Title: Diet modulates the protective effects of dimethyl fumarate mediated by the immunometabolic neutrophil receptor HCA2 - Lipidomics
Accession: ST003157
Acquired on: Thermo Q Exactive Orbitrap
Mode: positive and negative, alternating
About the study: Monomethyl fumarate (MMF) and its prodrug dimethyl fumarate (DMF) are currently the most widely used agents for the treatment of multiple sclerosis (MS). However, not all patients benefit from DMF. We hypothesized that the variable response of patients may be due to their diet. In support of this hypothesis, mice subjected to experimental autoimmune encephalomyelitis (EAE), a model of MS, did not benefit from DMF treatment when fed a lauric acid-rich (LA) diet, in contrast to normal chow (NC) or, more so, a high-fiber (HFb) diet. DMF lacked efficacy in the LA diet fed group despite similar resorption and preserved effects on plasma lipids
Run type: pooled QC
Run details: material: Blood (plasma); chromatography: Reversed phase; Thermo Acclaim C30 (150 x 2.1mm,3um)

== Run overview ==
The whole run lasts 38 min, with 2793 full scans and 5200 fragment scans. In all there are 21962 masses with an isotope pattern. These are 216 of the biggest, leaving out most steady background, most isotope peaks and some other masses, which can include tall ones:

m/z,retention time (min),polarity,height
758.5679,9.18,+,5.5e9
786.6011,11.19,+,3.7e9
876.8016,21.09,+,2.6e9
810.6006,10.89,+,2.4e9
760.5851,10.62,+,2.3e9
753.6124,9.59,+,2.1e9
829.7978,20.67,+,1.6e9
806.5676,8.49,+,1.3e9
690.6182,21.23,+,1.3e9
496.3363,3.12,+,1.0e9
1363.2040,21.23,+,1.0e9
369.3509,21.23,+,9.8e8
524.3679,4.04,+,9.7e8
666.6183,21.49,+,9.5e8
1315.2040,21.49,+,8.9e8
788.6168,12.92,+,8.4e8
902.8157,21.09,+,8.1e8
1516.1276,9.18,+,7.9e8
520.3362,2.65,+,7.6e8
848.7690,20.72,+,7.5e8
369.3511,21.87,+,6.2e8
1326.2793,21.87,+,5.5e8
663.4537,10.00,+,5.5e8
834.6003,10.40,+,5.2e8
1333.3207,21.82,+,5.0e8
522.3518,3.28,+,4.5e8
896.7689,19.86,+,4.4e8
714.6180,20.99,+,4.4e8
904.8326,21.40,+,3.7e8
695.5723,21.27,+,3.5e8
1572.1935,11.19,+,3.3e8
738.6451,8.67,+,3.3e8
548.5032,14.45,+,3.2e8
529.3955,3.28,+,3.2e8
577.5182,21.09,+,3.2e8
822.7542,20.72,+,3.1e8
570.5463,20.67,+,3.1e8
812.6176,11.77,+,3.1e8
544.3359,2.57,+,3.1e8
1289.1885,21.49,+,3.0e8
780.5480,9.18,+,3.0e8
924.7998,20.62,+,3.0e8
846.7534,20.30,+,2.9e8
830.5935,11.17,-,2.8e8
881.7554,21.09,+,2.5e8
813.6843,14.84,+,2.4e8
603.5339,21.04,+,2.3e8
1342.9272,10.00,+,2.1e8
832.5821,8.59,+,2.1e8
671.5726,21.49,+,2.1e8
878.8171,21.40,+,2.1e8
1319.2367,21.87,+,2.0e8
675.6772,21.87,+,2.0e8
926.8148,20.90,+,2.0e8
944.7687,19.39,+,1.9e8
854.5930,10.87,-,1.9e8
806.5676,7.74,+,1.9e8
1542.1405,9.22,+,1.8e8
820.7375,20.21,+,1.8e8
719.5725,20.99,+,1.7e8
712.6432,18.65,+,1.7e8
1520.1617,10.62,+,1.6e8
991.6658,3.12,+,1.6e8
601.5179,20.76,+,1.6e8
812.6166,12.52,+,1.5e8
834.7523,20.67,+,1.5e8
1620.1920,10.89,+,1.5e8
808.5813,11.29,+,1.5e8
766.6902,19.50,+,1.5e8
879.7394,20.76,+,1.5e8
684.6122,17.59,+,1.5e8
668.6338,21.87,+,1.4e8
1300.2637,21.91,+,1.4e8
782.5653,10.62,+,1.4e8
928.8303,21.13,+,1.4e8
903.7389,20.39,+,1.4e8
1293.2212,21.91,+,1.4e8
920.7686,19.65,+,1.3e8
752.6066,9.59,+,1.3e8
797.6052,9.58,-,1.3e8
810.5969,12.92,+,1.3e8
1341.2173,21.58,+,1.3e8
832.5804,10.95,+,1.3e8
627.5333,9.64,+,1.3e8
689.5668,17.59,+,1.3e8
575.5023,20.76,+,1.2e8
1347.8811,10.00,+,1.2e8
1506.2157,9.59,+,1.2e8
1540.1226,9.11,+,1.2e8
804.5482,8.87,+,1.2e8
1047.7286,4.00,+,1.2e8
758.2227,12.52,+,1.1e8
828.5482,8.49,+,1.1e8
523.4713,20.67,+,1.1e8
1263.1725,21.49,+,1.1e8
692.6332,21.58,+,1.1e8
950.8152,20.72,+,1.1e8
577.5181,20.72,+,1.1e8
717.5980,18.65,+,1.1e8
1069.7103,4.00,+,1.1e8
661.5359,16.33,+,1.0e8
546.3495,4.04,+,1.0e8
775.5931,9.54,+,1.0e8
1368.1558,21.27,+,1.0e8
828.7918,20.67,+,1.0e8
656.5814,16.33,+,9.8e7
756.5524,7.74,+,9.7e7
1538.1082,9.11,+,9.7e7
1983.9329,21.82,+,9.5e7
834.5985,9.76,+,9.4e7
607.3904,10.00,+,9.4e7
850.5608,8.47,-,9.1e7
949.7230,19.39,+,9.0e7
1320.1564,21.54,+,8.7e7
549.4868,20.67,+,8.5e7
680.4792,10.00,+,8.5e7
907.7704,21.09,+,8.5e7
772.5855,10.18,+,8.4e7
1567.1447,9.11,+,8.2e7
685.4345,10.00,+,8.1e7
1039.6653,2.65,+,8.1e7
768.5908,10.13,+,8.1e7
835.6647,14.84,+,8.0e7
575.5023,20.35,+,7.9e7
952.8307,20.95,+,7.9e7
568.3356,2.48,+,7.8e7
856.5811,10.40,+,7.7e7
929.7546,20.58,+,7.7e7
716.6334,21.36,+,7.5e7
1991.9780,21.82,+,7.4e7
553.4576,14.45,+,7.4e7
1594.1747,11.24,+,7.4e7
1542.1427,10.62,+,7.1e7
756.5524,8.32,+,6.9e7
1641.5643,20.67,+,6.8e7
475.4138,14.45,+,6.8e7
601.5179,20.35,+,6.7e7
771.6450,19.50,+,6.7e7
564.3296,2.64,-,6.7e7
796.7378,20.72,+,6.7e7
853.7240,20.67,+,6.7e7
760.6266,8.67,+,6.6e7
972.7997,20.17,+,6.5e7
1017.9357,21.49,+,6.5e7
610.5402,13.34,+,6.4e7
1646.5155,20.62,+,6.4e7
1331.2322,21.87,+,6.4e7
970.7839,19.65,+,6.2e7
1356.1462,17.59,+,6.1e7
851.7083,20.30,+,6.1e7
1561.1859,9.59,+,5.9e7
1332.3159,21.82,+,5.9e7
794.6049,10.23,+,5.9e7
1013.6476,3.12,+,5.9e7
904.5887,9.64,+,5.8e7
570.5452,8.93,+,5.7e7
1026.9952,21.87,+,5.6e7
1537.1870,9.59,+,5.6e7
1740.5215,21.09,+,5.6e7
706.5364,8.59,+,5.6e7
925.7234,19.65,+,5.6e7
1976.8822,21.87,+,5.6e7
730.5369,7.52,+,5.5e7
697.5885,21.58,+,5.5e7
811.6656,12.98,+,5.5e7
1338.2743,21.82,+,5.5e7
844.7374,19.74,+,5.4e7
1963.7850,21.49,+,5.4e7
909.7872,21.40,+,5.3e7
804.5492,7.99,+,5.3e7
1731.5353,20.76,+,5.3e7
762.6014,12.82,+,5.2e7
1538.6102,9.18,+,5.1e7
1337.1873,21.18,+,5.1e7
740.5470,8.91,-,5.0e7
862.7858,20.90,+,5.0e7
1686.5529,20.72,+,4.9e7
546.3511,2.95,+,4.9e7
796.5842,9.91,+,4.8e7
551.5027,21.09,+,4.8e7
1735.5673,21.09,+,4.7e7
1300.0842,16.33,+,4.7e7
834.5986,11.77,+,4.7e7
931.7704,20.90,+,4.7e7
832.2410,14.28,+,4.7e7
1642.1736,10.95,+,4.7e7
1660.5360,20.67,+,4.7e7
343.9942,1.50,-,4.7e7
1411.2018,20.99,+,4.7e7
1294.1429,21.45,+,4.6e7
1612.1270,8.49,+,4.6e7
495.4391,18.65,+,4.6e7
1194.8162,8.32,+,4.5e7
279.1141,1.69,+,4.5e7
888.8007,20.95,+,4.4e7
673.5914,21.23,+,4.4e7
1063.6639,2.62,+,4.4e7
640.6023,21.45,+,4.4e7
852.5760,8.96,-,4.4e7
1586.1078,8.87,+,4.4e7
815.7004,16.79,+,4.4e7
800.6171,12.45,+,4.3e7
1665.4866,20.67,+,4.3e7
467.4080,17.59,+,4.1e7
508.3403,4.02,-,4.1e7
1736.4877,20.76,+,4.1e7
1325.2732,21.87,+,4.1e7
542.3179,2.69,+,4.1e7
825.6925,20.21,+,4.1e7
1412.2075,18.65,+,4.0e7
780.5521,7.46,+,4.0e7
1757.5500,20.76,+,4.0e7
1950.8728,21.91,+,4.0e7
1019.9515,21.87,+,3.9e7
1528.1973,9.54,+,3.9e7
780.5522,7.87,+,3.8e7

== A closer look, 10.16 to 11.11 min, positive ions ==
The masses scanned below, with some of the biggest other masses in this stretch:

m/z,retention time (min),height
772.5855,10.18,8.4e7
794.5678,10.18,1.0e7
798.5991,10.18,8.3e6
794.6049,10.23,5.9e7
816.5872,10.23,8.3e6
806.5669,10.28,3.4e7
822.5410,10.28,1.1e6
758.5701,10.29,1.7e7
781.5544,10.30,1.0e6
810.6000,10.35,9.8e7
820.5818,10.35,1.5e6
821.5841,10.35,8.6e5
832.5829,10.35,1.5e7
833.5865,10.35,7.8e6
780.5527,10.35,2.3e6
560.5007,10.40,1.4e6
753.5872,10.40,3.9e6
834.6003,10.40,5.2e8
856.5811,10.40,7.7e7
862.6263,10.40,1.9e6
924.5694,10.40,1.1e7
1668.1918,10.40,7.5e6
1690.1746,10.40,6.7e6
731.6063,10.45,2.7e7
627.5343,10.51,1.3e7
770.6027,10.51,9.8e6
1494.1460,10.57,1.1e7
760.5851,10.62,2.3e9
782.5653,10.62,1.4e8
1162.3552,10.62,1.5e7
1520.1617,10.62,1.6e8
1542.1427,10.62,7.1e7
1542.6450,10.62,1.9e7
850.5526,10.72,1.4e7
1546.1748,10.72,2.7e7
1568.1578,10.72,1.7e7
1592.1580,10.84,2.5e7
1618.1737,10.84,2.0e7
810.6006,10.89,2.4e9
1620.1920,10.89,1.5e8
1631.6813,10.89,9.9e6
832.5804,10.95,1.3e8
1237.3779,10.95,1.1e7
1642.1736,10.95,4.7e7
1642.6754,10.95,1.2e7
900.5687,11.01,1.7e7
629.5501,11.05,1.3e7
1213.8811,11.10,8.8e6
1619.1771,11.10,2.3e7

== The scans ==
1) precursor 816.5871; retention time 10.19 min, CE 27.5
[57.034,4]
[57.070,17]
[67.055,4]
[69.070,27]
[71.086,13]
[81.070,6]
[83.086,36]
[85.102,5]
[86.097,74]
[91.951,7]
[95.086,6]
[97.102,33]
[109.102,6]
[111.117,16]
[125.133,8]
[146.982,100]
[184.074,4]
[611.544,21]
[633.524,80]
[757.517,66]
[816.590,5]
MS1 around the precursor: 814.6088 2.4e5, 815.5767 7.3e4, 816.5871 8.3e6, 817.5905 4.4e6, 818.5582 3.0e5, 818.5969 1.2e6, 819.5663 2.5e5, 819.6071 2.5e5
Likely the lipid PC O-38:5 (C46H84NO7P, [M+Na]+). This ion alone may not settle the call. Estimated probability 0.90.
Peaks:
  816.590 = precursor
  757.517 = C43H75NaO7P+
  611.544 = C41H71O3+
  146.982 = C2H5NaO4P+
  125.133 = C9H17+
  111.117 = C8H15+
  109.102 = C8H13+
  97.102 = C7H13+
  95.086 = C7H11+
  86.097 = C5H12N+
  85.102 = C6H13+
  83.086 = C6H11+
  81.070 = C6H9+
  71.086 = C5H11+
  69.070 = C5H9+
  57.070 = C4H9+

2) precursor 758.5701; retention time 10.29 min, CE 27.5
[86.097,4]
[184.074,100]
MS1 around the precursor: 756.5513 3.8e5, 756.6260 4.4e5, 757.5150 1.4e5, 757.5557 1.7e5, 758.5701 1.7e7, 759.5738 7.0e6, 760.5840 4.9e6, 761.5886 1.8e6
[M+H]+ of PC 34:2, C42H80NO8P. Estimated probability 0.99.
Peaks:
  184.074 = C5H15NO4P+

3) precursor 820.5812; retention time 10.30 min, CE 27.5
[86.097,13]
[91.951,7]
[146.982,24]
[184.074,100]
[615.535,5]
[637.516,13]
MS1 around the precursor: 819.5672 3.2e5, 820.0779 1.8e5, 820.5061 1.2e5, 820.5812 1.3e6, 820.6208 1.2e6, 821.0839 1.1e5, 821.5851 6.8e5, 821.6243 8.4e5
Best ion formula, uncertain: C45H84NNaO8P+. Estimated probability 0.87. Class: Glycerophospholipids. This ion alone may not settle the call. The spectrum may be mixed.
Peaks:
  146.982 = C2H5NaO4P+
  86.097 = C5H12N+

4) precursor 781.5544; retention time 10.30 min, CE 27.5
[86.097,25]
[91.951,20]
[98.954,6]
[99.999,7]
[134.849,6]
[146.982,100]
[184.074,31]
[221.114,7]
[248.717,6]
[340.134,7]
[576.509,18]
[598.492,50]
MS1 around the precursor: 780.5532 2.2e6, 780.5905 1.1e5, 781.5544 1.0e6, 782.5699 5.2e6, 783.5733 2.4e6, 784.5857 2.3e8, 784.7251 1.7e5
[M+Na]+ of PC 34:2, C42H80NO8P. What was isolated is the M+1 isotope of that ion. Estimated probability 0.92.

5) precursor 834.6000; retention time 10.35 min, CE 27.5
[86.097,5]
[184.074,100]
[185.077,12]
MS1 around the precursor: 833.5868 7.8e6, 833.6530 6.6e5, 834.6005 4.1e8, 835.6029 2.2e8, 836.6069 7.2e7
Fragments are those of a phosphatidylcholine. Mass fits PC 40:6, C48H84NO8P, as [M+H]+.
Peaks:
  184.074 = C5H15NO4P+
  86.097 = C5H12N+

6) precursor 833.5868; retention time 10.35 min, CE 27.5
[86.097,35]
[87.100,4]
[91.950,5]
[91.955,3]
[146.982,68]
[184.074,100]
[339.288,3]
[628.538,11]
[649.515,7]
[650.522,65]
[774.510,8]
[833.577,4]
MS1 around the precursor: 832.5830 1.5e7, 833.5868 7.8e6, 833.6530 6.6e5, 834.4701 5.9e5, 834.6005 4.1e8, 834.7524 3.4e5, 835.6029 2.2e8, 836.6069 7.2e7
Composition C46H84NNaO8P+; not identified further. Estimated probability 0.95. Class: Glycerophospholipids. What was isolated is the M+1 isotope of that ion.

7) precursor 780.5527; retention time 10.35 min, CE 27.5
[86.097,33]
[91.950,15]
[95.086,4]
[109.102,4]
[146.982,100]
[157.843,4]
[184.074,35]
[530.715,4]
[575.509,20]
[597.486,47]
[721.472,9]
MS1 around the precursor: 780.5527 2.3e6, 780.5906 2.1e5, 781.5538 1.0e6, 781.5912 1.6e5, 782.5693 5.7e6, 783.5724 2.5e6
C42H80NNaO8P+; most likely C42H80NO8P as [M+Na]+. No structure assigned. Estimated probability 0.98. Class: Glycerophospholipids.
Peaks:
  146.982 = C2H5NaO4P+
  109.102 = C8H13+
  95.086 = C7H11+
  86.097 = C5H12N+

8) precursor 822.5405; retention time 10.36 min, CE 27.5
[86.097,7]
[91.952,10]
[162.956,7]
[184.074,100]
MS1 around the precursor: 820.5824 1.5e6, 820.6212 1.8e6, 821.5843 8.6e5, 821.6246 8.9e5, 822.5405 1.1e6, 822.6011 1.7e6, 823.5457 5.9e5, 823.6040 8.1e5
Likely the lipid PC 36:3 (C44H82NO8P, [M+K]+). This ion alone may not settle the call. Estimated probability 0.84. The spectrum may be mixed.
Peaks:
  162.956 = C2H5KO4P+
  86.097 = C5H12N+

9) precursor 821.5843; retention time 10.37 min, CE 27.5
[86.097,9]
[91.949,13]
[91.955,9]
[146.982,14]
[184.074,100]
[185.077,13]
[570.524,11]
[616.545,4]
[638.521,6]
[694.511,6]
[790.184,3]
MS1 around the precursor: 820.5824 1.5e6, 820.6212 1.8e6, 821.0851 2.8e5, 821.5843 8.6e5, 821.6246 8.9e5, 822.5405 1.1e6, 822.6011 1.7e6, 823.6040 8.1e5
Best ion formula, uncertain: C47H83NO8P+. The spectrum may be mixed.

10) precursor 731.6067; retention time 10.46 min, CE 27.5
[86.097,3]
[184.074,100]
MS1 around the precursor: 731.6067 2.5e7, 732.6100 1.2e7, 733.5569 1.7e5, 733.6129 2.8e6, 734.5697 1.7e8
Composition C41H84N2O6P+; not identified further. Estimated probability 1.00. Class: Sphingolipids.
Peaks:
  184.074 = C5H15NO4P+

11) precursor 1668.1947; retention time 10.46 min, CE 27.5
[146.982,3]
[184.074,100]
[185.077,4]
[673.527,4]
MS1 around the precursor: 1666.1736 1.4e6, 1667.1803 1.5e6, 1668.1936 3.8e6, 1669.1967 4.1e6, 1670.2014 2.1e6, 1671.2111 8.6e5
Elutes with scan 5, and together they fit one molecule, C48H84NO8P, as [M+H]+ there and [2M+H]+ here. A weak lead: PC 40:6, C48H84NO8P, [2M+H]+. This ion alone may not settle the call. Estimated probability 0.57.
Peaks:
  184.074 = C5H15NO4P+

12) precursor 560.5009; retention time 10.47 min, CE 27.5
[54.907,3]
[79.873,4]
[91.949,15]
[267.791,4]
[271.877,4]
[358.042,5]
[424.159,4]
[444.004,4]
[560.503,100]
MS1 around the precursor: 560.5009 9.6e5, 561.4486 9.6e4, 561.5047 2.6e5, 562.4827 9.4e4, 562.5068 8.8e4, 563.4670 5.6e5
Reads as inorganic or metal-containing ion. Estimated probability 0.65.

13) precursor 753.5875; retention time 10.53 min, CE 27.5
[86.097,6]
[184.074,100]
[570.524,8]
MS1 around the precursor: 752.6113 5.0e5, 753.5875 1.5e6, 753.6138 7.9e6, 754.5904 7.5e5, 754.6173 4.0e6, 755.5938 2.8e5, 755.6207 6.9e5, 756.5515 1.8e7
Composition C41H83N2NaO6P+; not identified further. Estimated probability 0.91. Class: Sphingolipids.
Peaks:
  86.097 = C5H12N+

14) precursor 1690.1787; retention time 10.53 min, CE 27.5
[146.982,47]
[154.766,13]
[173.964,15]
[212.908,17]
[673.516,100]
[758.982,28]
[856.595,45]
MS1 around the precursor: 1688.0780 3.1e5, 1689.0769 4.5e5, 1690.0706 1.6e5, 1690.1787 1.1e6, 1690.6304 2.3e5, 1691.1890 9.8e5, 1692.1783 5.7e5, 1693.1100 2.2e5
Comes out with scan 5, and together they fit one molecule, C48H84NO8P, as [M+H]+ there and [2M+Na]+ here. The ion is then C96H168N2NaO16P2+.

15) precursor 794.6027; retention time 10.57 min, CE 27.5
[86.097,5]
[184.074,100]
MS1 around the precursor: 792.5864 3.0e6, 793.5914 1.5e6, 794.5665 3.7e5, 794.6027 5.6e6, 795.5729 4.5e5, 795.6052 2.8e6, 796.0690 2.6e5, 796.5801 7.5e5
This mass peaks at the same time as that of scan 1, and together they fit one molecule, C46H84NO7P, as [M+Na]+ there and [M+H]+ here. Level 3: PC O-38:5 | C46H84NO7P | [M+H]+. Only the total of carbons and double bonds is known.
Peaks:
  184.074 = C5H15NO4P+
  86.097 = C5H12N+

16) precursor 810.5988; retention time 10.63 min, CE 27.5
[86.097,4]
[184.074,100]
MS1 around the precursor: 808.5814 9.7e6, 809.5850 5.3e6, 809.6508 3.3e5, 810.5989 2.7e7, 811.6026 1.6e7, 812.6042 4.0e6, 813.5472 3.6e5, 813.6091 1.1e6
Level 3: PC 38:4 | C46H84NO8P | [M+H]+.
Peaks:
  184.074 = C5H15NO4P+
  86.097 = C5H12N+

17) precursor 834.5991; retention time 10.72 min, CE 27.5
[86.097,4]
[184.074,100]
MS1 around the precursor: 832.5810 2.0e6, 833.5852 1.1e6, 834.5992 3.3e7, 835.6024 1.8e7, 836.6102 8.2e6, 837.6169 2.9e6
Level 3: PC 40:6 | C48H84NO8P | [M+H]+. Only the total of carbons and double bonds is known.
Peaks:
  184.074 = C5H15NO4P+
  86.097 = C5H12N+

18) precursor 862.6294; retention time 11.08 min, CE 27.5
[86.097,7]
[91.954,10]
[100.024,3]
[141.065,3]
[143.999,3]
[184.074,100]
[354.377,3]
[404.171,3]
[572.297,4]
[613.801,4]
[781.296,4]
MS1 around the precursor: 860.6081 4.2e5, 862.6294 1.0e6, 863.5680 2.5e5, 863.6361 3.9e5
phosphatidylcholine; PC 42:6; C50H88NO8P; [M+H]+. Only the total of carbons and double bonds is known.
Peaks:
  184.074 = C5H15NO4P+
  86.097 = C5H12N+

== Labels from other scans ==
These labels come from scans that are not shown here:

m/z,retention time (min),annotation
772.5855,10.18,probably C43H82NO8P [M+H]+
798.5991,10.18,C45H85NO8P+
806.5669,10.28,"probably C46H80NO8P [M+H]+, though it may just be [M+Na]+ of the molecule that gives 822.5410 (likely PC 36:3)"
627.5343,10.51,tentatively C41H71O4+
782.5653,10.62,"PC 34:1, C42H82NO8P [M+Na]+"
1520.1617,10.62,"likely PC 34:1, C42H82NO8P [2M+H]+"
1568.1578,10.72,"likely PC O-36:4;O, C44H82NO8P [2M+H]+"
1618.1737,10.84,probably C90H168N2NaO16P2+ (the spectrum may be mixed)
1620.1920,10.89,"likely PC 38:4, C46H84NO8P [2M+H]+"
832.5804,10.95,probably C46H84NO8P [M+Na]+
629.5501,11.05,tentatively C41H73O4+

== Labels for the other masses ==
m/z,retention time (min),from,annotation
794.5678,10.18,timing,probably [M+Na]+ of the molecule that gives 772.5855 (C43H82NO8P)
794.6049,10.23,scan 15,"PC O-38:5, C46H84NO7P [M+H]+"
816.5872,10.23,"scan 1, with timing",probably [M+Na]+ of the molecule that gives 794.6049 (PC O-38:5)
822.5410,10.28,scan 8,"likely PC 36:3, C44H82NO8P [M+K]+ (the spectrum may be mixed)"
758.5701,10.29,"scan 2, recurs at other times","PC 34:2, C42H80NO8P [M+H]+ (perhaps background, or a peak's tail)"
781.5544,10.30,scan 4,perhaps an isotope peak of C42H80NNaO8P+
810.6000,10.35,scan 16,"PC 38:4, C46H84NO8P [M+H]+"
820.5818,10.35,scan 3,tentatively C45H84NNaO8P+ (the spectrum may be mixed)
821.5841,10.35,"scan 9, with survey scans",probably an isotope peak of 820.5818
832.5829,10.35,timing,probably [M+Na]+ of the molecule that gives 810.6000 (PC 38:4)
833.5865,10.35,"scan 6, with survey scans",probably an isotope peak of 832.5829
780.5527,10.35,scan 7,probably C42H80NO8P [M+Na]+
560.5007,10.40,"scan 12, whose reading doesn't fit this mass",not assigned
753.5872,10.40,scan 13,C41H83N2NaO6P+
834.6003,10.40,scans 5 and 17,"PC 40:6, C48H84NO8P [M+H]+"
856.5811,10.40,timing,probably [M+Na]+ of the molecule that gives 834.6003 (PC 40:6)
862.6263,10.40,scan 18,"PC 42:6, C50H88NO8P [M+H]+"
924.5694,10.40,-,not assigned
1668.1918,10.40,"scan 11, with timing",probably [2M+H]+ of the molecule that gives 834.6003 (PC 40:6)
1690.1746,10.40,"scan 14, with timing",probably [2M+Na]+ of the molecule that gives 834.6003 (PC 40:6)
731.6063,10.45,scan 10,C41H84N2O6P+
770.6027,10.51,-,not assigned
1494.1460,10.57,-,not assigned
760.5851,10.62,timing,probably [M+H]+ of the molecule that gives 782.5653 (PC 34:1)
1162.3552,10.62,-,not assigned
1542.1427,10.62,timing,probably [2M+Na]+ of the molecule that gives 782.5653 (PC 34:1)
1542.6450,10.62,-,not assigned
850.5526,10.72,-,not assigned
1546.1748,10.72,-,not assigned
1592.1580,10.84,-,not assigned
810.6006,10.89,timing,probably [M+H]+ of the molecule that gives 1620.1920 (likely PC 38:4)
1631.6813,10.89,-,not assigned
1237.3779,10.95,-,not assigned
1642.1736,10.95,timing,probably [2M+Na]+ of the molecule that gives 1620.1920 (likely PC 38:4)
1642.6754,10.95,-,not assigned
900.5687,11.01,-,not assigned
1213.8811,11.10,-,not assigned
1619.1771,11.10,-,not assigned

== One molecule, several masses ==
- At 10.18 min, 2 masses probably come from one molecule, C43H82NO8P: 772.5855 [M+H]+ and 794.5678 [M+Na]+.
- At 10.23 min, 2 masses probably come from one molecule, PC O-38:5 (C46H84NO7P): 794.6049 [M+H]+ and 816.5872 [M+Na]+.
- At 10.35 min, 2 masses probably come from one molecule, PC 38:4 (C46H84NO8P): 810.6000 [M+H]+ and 832.5829 [M+Na]+.
- At 10.40 min, 4 masses probably come from one molecule, PC 40:6 (C48H84NO8P): 834.6003 [M+H]+, 856.5811 [M+Na]+, 1668.1918 [2M+H]+ and 1690.1746 [2M+Na]+.
- At 10.62 min, 3 masses probably come from one molecule, PC 34:1 (C42H82NO8P): 782.5653 [M+Na]+, 760.5851 [M+H]+ and 1542.1427 [2M+Na]+.
- At 10.89 min, 3 masses probably come from one molecule, likely PC 38:4 (C46H84NO8P): 1620.1920 [2M+H]+, 810.6006 [M+H]+ and 1642.1736 [2M+Na]+.